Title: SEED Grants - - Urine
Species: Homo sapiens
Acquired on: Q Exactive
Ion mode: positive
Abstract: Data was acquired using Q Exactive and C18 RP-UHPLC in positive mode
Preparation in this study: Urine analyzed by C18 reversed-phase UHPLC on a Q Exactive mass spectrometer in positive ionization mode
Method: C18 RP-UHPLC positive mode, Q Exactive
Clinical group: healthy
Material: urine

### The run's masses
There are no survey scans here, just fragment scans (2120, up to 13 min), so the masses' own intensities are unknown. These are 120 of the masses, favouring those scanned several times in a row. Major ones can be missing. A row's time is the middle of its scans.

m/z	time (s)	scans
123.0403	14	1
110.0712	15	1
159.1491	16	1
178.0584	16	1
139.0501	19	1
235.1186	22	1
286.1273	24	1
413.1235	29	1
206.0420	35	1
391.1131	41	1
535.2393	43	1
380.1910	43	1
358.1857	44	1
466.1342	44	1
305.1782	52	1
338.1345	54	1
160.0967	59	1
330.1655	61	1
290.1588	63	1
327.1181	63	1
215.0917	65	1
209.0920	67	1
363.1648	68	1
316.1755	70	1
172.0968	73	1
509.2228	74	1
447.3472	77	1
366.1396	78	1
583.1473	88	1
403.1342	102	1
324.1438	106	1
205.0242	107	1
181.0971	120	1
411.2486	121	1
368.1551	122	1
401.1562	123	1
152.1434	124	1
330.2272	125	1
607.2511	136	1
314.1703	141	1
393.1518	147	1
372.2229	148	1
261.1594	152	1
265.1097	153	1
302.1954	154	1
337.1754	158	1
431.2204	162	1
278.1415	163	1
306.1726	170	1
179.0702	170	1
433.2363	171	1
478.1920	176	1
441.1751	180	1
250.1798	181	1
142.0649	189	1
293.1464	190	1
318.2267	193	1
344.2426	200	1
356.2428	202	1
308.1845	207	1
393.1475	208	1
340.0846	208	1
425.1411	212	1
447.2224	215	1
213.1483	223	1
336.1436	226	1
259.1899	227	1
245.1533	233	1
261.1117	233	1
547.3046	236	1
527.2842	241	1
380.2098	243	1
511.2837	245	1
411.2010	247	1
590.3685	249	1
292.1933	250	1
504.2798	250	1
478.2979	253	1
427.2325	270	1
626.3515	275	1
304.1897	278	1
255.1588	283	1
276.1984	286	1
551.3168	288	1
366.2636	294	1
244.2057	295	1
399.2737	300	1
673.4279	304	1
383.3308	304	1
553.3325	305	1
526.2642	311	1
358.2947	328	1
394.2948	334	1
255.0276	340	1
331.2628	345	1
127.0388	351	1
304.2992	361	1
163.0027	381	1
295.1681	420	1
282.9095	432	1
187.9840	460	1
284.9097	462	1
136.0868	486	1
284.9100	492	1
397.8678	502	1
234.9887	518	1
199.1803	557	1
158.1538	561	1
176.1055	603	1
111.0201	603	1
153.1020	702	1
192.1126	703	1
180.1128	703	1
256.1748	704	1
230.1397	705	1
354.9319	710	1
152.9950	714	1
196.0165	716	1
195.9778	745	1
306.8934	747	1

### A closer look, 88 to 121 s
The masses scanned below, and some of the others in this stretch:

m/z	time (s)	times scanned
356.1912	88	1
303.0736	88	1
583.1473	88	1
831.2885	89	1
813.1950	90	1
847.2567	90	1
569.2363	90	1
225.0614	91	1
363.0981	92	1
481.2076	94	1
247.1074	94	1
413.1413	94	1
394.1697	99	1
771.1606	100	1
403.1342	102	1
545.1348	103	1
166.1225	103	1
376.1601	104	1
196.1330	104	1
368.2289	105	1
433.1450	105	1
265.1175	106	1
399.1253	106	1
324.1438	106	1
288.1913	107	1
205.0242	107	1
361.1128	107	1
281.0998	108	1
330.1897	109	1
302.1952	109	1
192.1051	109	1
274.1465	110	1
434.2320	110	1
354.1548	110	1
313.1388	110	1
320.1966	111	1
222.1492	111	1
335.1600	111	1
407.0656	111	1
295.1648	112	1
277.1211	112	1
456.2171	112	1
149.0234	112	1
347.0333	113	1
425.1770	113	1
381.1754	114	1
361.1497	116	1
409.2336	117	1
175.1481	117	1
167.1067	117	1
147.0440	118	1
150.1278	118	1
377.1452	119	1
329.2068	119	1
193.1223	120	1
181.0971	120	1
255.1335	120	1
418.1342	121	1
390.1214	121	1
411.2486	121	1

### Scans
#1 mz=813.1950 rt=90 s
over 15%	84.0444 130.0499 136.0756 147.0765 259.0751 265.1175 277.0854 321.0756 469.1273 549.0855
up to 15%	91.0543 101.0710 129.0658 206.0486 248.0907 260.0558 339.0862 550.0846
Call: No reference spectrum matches. No confident formula. Fragments with one fitting formula: 147.0765 C5H11N2O3+, 136.0756 C8H10NO+, 130.0499 C5H8NO3+, 129.0658 C5H9N2O2+, 101.0710 C4H9N2O+, 91.0543 C7H7+, 84.0444 C4H6NO+. Commonly read as 136.0756 (tyrosine immonium), 84.0444 (glutamate or glutamine fragment), though other structures fit.

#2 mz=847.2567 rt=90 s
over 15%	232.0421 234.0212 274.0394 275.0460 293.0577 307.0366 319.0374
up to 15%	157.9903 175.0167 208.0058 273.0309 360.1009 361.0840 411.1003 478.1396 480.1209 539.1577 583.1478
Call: Tentatively N6-Threonylcarbamoyladenosine, CC(O)C(NC(=O)Nc1ncnc2c1ncn2C1OC(CO)C(O)C1O)C(=O)O (C15H20N6O8, [2M+Na]+). Likely class: Purine nucleosides. Another ion of the same compound would help confirm this.

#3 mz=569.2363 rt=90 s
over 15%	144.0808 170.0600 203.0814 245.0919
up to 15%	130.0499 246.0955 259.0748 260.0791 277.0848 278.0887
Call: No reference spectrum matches. No confident formula. Fragments with one fitting formula: 144.0808 C10H10N+, 130.0499 C5H8NO3+.

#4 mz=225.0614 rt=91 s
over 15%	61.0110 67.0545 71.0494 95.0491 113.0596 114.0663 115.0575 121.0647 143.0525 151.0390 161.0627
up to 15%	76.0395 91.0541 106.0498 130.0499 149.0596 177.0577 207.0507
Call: C8H17O3S2+; most likely C8H16O3S2 as [M+H]+. No structure assigned.
Peaks:
- 61.0110: C2H5S+
- 67.0545: C5H7+
- 71.0494: C4H7O+
- 91.0541: C7H7+
- 95.0491: C6H7O+
- 113.0596: C6H9O2+
- 115.0575: C6H11S+
- 121.0647: C8H9O+
- 143.0525: C7H11OS+
- 161.0627: C7H13O2S+
- 177.0577: C7H13O3S+
- 207.0507: C8H15O2S2+

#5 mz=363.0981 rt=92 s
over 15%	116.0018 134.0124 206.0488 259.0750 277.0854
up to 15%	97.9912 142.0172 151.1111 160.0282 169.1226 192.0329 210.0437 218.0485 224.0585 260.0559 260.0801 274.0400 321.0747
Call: Likely calcium adduct ion: CaC14H19N4O5+.

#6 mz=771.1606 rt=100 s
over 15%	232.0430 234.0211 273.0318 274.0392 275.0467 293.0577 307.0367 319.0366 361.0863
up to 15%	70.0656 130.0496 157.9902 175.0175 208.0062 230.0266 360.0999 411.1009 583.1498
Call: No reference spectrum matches. No confident formula. Fragments with one fitting formula: 130.0496 C5H8NO3+, 70.0656 C4H8N+.

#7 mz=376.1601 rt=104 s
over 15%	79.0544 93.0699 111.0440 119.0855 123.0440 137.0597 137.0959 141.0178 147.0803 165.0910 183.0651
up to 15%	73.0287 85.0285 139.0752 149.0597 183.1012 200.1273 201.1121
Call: C16H26NO9+; most likely C16H22O9 as [M+NH4]+. No structure assigned.
Peaks:
- 73.0287: C3H5O2+
- 79.0544: C6H7+
- 85.0285: C4H5O2+
- 93.0699: C7H9+
- 111.0440: C6H7O2+
- 119.0855: C9H11+
- 123.0440: C7H7O2+
- 137.0597: C8H9O2+
- 137.0959: C9H13O+
- 139.0752: C8H11O2+
- 141.0178: C6H5O4+
- 147.0803: C10H11O+
- 149.0597: C9H9O2+
- 165.0910: C10H13O2+
- 183.0651: C9H11O4+
- 183.1012: C10H15O3+
- 200.1273: C10H18NO3+
- 201.1121: C10H17O4+

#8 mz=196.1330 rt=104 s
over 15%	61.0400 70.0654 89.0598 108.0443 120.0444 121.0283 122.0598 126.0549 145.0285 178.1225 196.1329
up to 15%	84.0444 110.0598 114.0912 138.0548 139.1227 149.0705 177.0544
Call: The ion is C11H18NO2+.
Peaks:
- 70.0654: C4H8N+
- 84.0444: C4H6NO+
- 108.0443: C6H6NO+
- 110.0598: C6H8NO+
- 114.0912: C6H12NO+
- 122.0598: C7H8NO+
- 126.0549: C6H8NO2+
- 138.0548: C7H8NO2+
- 178.1225: C11H16NO+
- 196.1329: C11H18NO2+ (precursor)

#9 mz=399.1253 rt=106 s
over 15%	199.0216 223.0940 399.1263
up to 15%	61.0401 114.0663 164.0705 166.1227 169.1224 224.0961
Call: C16H24NaO10+; most likely C16H24O10 as [M+Na]+. No structure assigned.
Peaks:
- 169.1224: C10H17O2+
- 199.0216: C6H8NaO6+
- 223.0940: C10H16NaO4+
- 399.1263: C16H24NaO10+ (precursor)

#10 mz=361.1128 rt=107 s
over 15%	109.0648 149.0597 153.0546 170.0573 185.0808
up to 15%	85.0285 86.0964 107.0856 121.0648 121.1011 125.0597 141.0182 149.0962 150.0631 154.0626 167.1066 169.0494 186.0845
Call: C15H21O10+; most likely C15H20O10 as [M+H]+. No structure assigned. Likely class: Organooxygen compounds.
Peaks:
- 85.0285: C4H5O2+
- 107.0856: C8H11+
- 109.0648: C7H9O+
- 121.0648: C8H9O+
- 125.0597: C7H9O2+
- 141.0182: C6H5O4+
- 149.0597: C9H9O2+
- 149.0962: C10H13O+
- 153.0546: C8H9O3+
- 167.1066: C10H15O2+
- 169.0494: C8H9O4+
- 170.0573: C8H10O4+•
- 185.0808: C9H13O4+

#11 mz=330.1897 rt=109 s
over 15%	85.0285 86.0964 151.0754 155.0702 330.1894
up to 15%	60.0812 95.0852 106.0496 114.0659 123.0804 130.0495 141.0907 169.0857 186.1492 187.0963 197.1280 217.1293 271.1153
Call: A weak lead: CAR 9:2;O2, C16H27NO6, [M+H]+.
Peaks:
- 60.0812: C3H10N+
- 85.0285: C4H5O2+
- 86.0964: C5H12N+
- 95.0852: C7H11+
- 106.0496: C3H8NO3+
- 123.0804: C8H11O+
- 130.0495: C5H8NO3+
- 141.0907: C8H13O2+
- 151.0754: C9H11O2+
- 155.0702: C8H11O3+
- 169.0857: C9H13O3+
- 186.1492: C10H20NO2+
- 187.0963: C9H15O4+
- 330.1894: C16H28NO6+ (precursor)

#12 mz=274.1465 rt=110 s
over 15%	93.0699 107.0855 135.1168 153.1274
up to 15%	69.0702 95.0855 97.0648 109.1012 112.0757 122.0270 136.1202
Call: The ion is C13H24NO3S+.
Peaks:
- 93.0699: C7H9+
- 95.0855: C7H11+
- 97.0648: C6H9O+
- 107.0855: C8H11+
- 109.1012: C8H13+
- 122.0270: C3H8NO2S+
- 135.1168: C10H15+
- 153.1274: C10H17O+

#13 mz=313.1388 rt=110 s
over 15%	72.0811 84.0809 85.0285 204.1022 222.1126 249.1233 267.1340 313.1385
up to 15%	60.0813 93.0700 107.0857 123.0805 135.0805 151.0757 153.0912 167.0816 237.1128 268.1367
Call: Ion formula probably C14H21N2O6+. This scan alone may not settle the call.
Peaks:
- 60.0813: C3H10N+
- 72.0811: C4H10N+
- 84.0809: C5H10N+
- 85.0285: C4H5O2+
- 93.0700: C7H9+
- 107.0857: C8H11+
- 123.0805: C8H11O+
- 135.0805: C9H11O+
- 151.0757: C9H11O2+
- 153.0912: C9H13O2+
- 167.0816: C8H11N2O2+
- 204.1022: C12H14NO2+
- 222.1126: C12H16NO3+
- 237.1128: C13H17O4+
- 249.1233: C13H17N2O3+
- 267.1340: C13H19N2O4+
- 313.1385: C14H21N2O6+ (precursor)

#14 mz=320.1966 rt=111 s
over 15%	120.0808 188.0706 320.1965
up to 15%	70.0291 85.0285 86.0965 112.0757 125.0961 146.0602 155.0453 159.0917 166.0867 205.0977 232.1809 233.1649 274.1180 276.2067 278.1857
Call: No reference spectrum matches. Formula candidates: C17H26N3O3+, score 0.70. If right, neutral C17H25N3O3, [M+H]+. If C17H26N3O3+: fragments: 278.1857 C15H24N3O2+, 276.2067 C16H26N3O+, 233.1649 C14H21N2O+, 232.1809 C14H22N3+, 205.0977 C11H13N2O2+, 188.0706 C11H10NO2+, 166.0867 C9H12NO2+, 159.0917 C10H11N2+, 155.0453 C6H7N2O3+, 146.0602 C9H8NO+, 125.0961 C8H13O+, 120.0808 C8H10N+, 112.0757 C6H10NO+, 86.0965 C5H12N+, 85.0285 C4H5O2+, 70.0291 C3H4NO+. Precursor loses C2H2O to 278.1857, CO2 to 276.2067.

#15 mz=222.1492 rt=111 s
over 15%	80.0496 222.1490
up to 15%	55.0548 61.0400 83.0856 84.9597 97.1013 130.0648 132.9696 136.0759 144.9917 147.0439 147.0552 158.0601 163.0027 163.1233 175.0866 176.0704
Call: Ion formula probably C13H20NO2+.

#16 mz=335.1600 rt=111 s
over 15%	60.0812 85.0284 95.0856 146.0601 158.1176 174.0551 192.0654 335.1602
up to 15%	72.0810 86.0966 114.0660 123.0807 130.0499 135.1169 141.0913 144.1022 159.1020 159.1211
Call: Ion formula probably C17H23N2O5+.
Peaks:
- 60.0812: C3H10N+
- 72.0810: C4H10N+
- 85.0284: C4H5O2+
- 86.0966: C5H12N+
- 95.0856: C7H11+
- 123.0807: C8H11O+
- 130.0499: C5H8NO3+
- 135.1169: C10H15+
- 141.0913: C8H13O2+
- 144.1022: C7H14NO2+
- 146.0601: C9H8NO+
- 158.1176: C8H16NO2+
- 159.1020: C8H15O3+
- 174.0551: C10H8NO2+
- 192.0654: C10H10NO3+
- 335.1602: C17H23N2O5+ (precursor)

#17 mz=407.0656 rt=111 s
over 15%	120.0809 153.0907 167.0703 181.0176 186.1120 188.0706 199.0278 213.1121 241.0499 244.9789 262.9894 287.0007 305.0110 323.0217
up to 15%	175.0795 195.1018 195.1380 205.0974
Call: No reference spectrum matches. No confident formula. Fragments with one fitting formula: 120.0809 C8H10N+. Commonly read as 120.0809 (phenylalanine immonium), though other structures fit.

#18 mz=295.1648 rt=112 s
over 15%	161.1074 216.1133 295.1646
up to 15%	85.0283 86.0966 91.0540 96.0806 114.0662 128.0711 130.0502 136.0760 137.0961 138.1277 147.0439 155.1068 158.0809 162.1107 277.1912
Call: Ion formula probably C15H23N2O4+. This scan alone may not settle the call.
Possible structures for C15H22N2O4 [M+H]+ (probability):
- Cc1cc2nc(C)n(CC(O)C(O)C(O)CO)c2cc1C (in silico), p=0.10
- none of these, p=0.90
Peaks:
- 85.0283: C4H5O2+
- 86.0966: C5H12N+
- 91.0540: C7H7+
- 96.0806: C6H10N+
- 128.0711: C6H10NO2+
- 130.0502: C5H8NO3+
- 136.0760: C8H10NO+
- 137.0961: C9H13O+
- 138.1277: C9H16N+
- 155.1068: C9H15O2+
- 158.0809: C7H12NO3+
- 161.1074: C10H13N2+
- 295.1646: C15H23N2O4+ (precursor)

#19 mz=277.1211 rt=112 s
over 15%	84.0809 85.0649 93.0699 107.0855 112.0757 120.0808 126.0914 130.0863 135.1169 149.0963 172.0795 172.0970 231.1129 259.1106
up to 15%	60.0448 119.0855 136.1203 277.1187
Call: Ion C11H21N2O4S+; neutral C11H20N2O4S, RDBE 3; structure open.
Peaks:
- 60.0448: C2H6NO+
- 84.0809: C5H10N+
- 85.0649: C5H9O+
- 93.0699: C7H9+
- 107.0855: C8H11+
- 112.0757: C6H10NO+
- 119.0855: C9H11+
- 120.0808: C8H10N+
- 126.0914: C7H12NO+
- 130.0863: C6H12NO2+
- 135.1169: C10H15+
- 149.0963: C10H13O+
- 172.0795: C8H14NOS+
- 172.0970: C8H14NO3+
- 259.1106: C11H19N2O3S+
- 277.1187: C11H21N2O4S+ (precursor)

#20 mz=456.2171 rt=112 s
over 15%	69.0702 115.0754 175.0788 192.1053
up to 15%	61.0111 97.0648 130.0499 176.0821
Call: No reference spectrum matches. No confident formula. Fragments with one fitting formula: 115.0754 C6H11O2+, 97.0648 C6H9O+, 69.0702 C5H9+.

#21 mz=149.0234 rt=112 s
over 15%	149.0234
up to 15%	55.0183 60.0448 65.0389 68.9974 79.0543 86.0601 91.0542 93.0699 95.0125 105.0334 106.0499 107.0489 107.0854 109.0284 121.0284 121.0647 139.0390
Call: Ion formula probably C8H5O3+.

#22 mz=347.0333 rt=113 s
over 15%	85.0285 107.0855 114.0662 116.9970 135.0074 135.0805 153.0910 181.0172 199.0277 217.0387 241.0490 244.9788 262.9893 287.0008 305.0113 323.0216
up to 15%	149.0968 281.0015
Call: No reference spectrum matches. No confident formula. Fragments with one fitting formula: 135.0805 C9H11O+, 114.0662 C4H8N3O+, 107.0855 C8H11+, 85.0285 C4H5O2+.

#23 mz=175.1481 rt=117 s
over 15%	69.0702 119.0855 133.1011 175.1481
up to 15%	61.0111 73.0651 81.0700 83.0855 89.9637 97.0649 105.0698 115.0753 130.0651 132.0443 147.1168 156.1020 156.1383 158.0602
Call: The ion is C13H19+.
Peaks:
- 69.0702: C5H9+
- 81.0700: C6H9+
- 83.0855: C6H11+
- 105.0698: C8H9+
- 119.0855: C9H11+
- 133.1011: C10H13+
- 147.1168: C11H15+
- 175.1481: C13H19+ (precursor)

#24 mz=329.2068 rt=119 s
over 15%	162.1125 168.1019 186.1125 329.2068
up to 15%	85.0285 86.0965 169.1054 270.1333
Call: C16H29N2O5+; most likely C16H28N2O5 as [M+H]+. No structure assigned.
Possible structures for C16H28N2O5 [M+H]+ (probability):
- C[N+](C)(C)CC(CC(=O)[O-])OC(=O)CCC(=O)N1CCCCC1 (in silico), p=0.18
- none of these, p=0.82
Peaks:
- 85.0285: C4H5O2+
- 86.0965: C5H12N+
- 162.1125: C7H16NO3+
- 168.1019: C9H14NO2+
- 186.1125: C9H16NO3+
- 270.1333: C13H20NO5+
- 329.2068: C16H29N2O5+ (precursor)

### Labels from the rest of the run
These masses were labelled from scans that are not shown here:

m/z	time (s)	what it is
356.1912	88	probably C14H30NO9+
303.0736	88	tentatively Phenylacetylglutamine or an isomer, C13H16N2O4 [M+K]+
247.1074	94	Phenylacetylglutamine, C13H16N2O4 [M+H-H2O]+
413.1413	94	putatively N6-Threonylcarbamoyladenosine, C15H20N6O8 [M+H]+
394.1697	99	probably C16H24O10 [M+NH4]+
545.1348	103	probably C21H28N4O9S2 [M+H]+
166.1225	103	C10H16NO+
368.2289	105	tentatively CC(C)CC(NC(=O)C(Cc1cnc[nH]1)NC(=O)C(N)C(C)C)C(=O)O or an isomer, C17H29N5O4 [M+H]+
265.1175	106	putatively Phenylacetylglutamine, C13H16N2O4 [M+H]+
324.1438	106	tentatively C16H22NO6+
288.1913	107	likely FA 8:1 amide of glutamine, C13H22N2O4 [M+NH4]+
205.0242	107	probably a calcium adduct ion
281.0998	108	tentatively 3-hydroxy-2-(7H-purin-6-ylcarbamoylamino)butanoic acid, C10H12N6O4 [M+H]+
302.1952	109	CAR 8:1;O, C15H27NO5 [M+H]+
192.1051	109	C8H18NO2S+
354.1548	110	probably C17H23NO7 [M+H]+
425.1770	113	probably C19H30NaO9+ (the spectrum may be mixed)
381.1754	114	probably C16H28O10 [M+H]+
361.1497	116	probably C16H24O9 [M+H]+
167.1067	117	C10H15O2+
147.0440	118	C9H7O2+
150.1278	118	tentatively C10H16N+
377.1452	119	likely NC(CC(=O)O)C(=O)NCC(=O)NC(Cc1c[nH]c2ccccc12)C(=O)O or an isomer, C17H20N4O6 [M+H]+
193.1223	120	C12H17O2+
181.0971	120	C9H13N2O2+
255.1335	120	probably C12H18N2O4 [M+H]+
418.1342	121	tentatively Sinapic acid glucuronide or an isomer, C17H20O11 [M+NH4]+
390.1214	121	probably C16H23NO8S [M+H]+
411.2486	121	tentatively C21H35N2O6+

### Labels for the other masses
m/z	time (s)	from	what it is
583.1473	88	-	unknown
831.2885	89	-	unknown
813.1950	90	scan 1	unknown
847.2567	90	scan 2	tentatively N6-Threonylcarbamoyladenosine, C15H20N6O8 [2M+Na]+
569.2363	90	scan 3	unknown
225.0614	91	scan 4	probably C8H16O3S2 [M+H]+
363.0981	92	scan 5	probably a calcium adduct ion
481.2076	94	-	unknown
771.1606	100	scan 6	unknown
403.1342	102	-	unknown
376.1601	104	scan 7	probably C16H22O9 [M+NH4]+
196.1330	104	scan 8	C11H18NO2+
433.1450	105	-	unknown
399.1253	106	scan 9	probably C16H24O10 [M+Na]+
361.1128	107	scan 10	probably C15H20O10 [M+H]+
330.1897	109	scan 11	tentatively CAR 9:2;O2, C16H27NO6 [M+H]+
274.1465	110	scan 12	C13H24NO3S+
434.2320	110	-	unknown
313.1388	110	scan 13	tentatively C14H21N2O6+
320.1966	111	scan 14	unknown
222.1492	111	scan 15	tentatively C13H20NO2+
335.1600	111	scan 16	tentatively C17H23N2O5+
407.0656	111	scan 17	unknown
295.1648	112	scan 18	tentatively C15H23N2O4+
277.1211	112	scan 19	C11H21N2O4S+
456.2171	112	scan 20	unknown
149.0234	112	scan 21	tentatively C8H5O3+
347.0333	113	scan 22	unknown
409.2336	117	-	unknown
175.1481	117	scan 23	C13H19+
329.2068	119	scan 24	probably C16H28N2O5 [M+H]+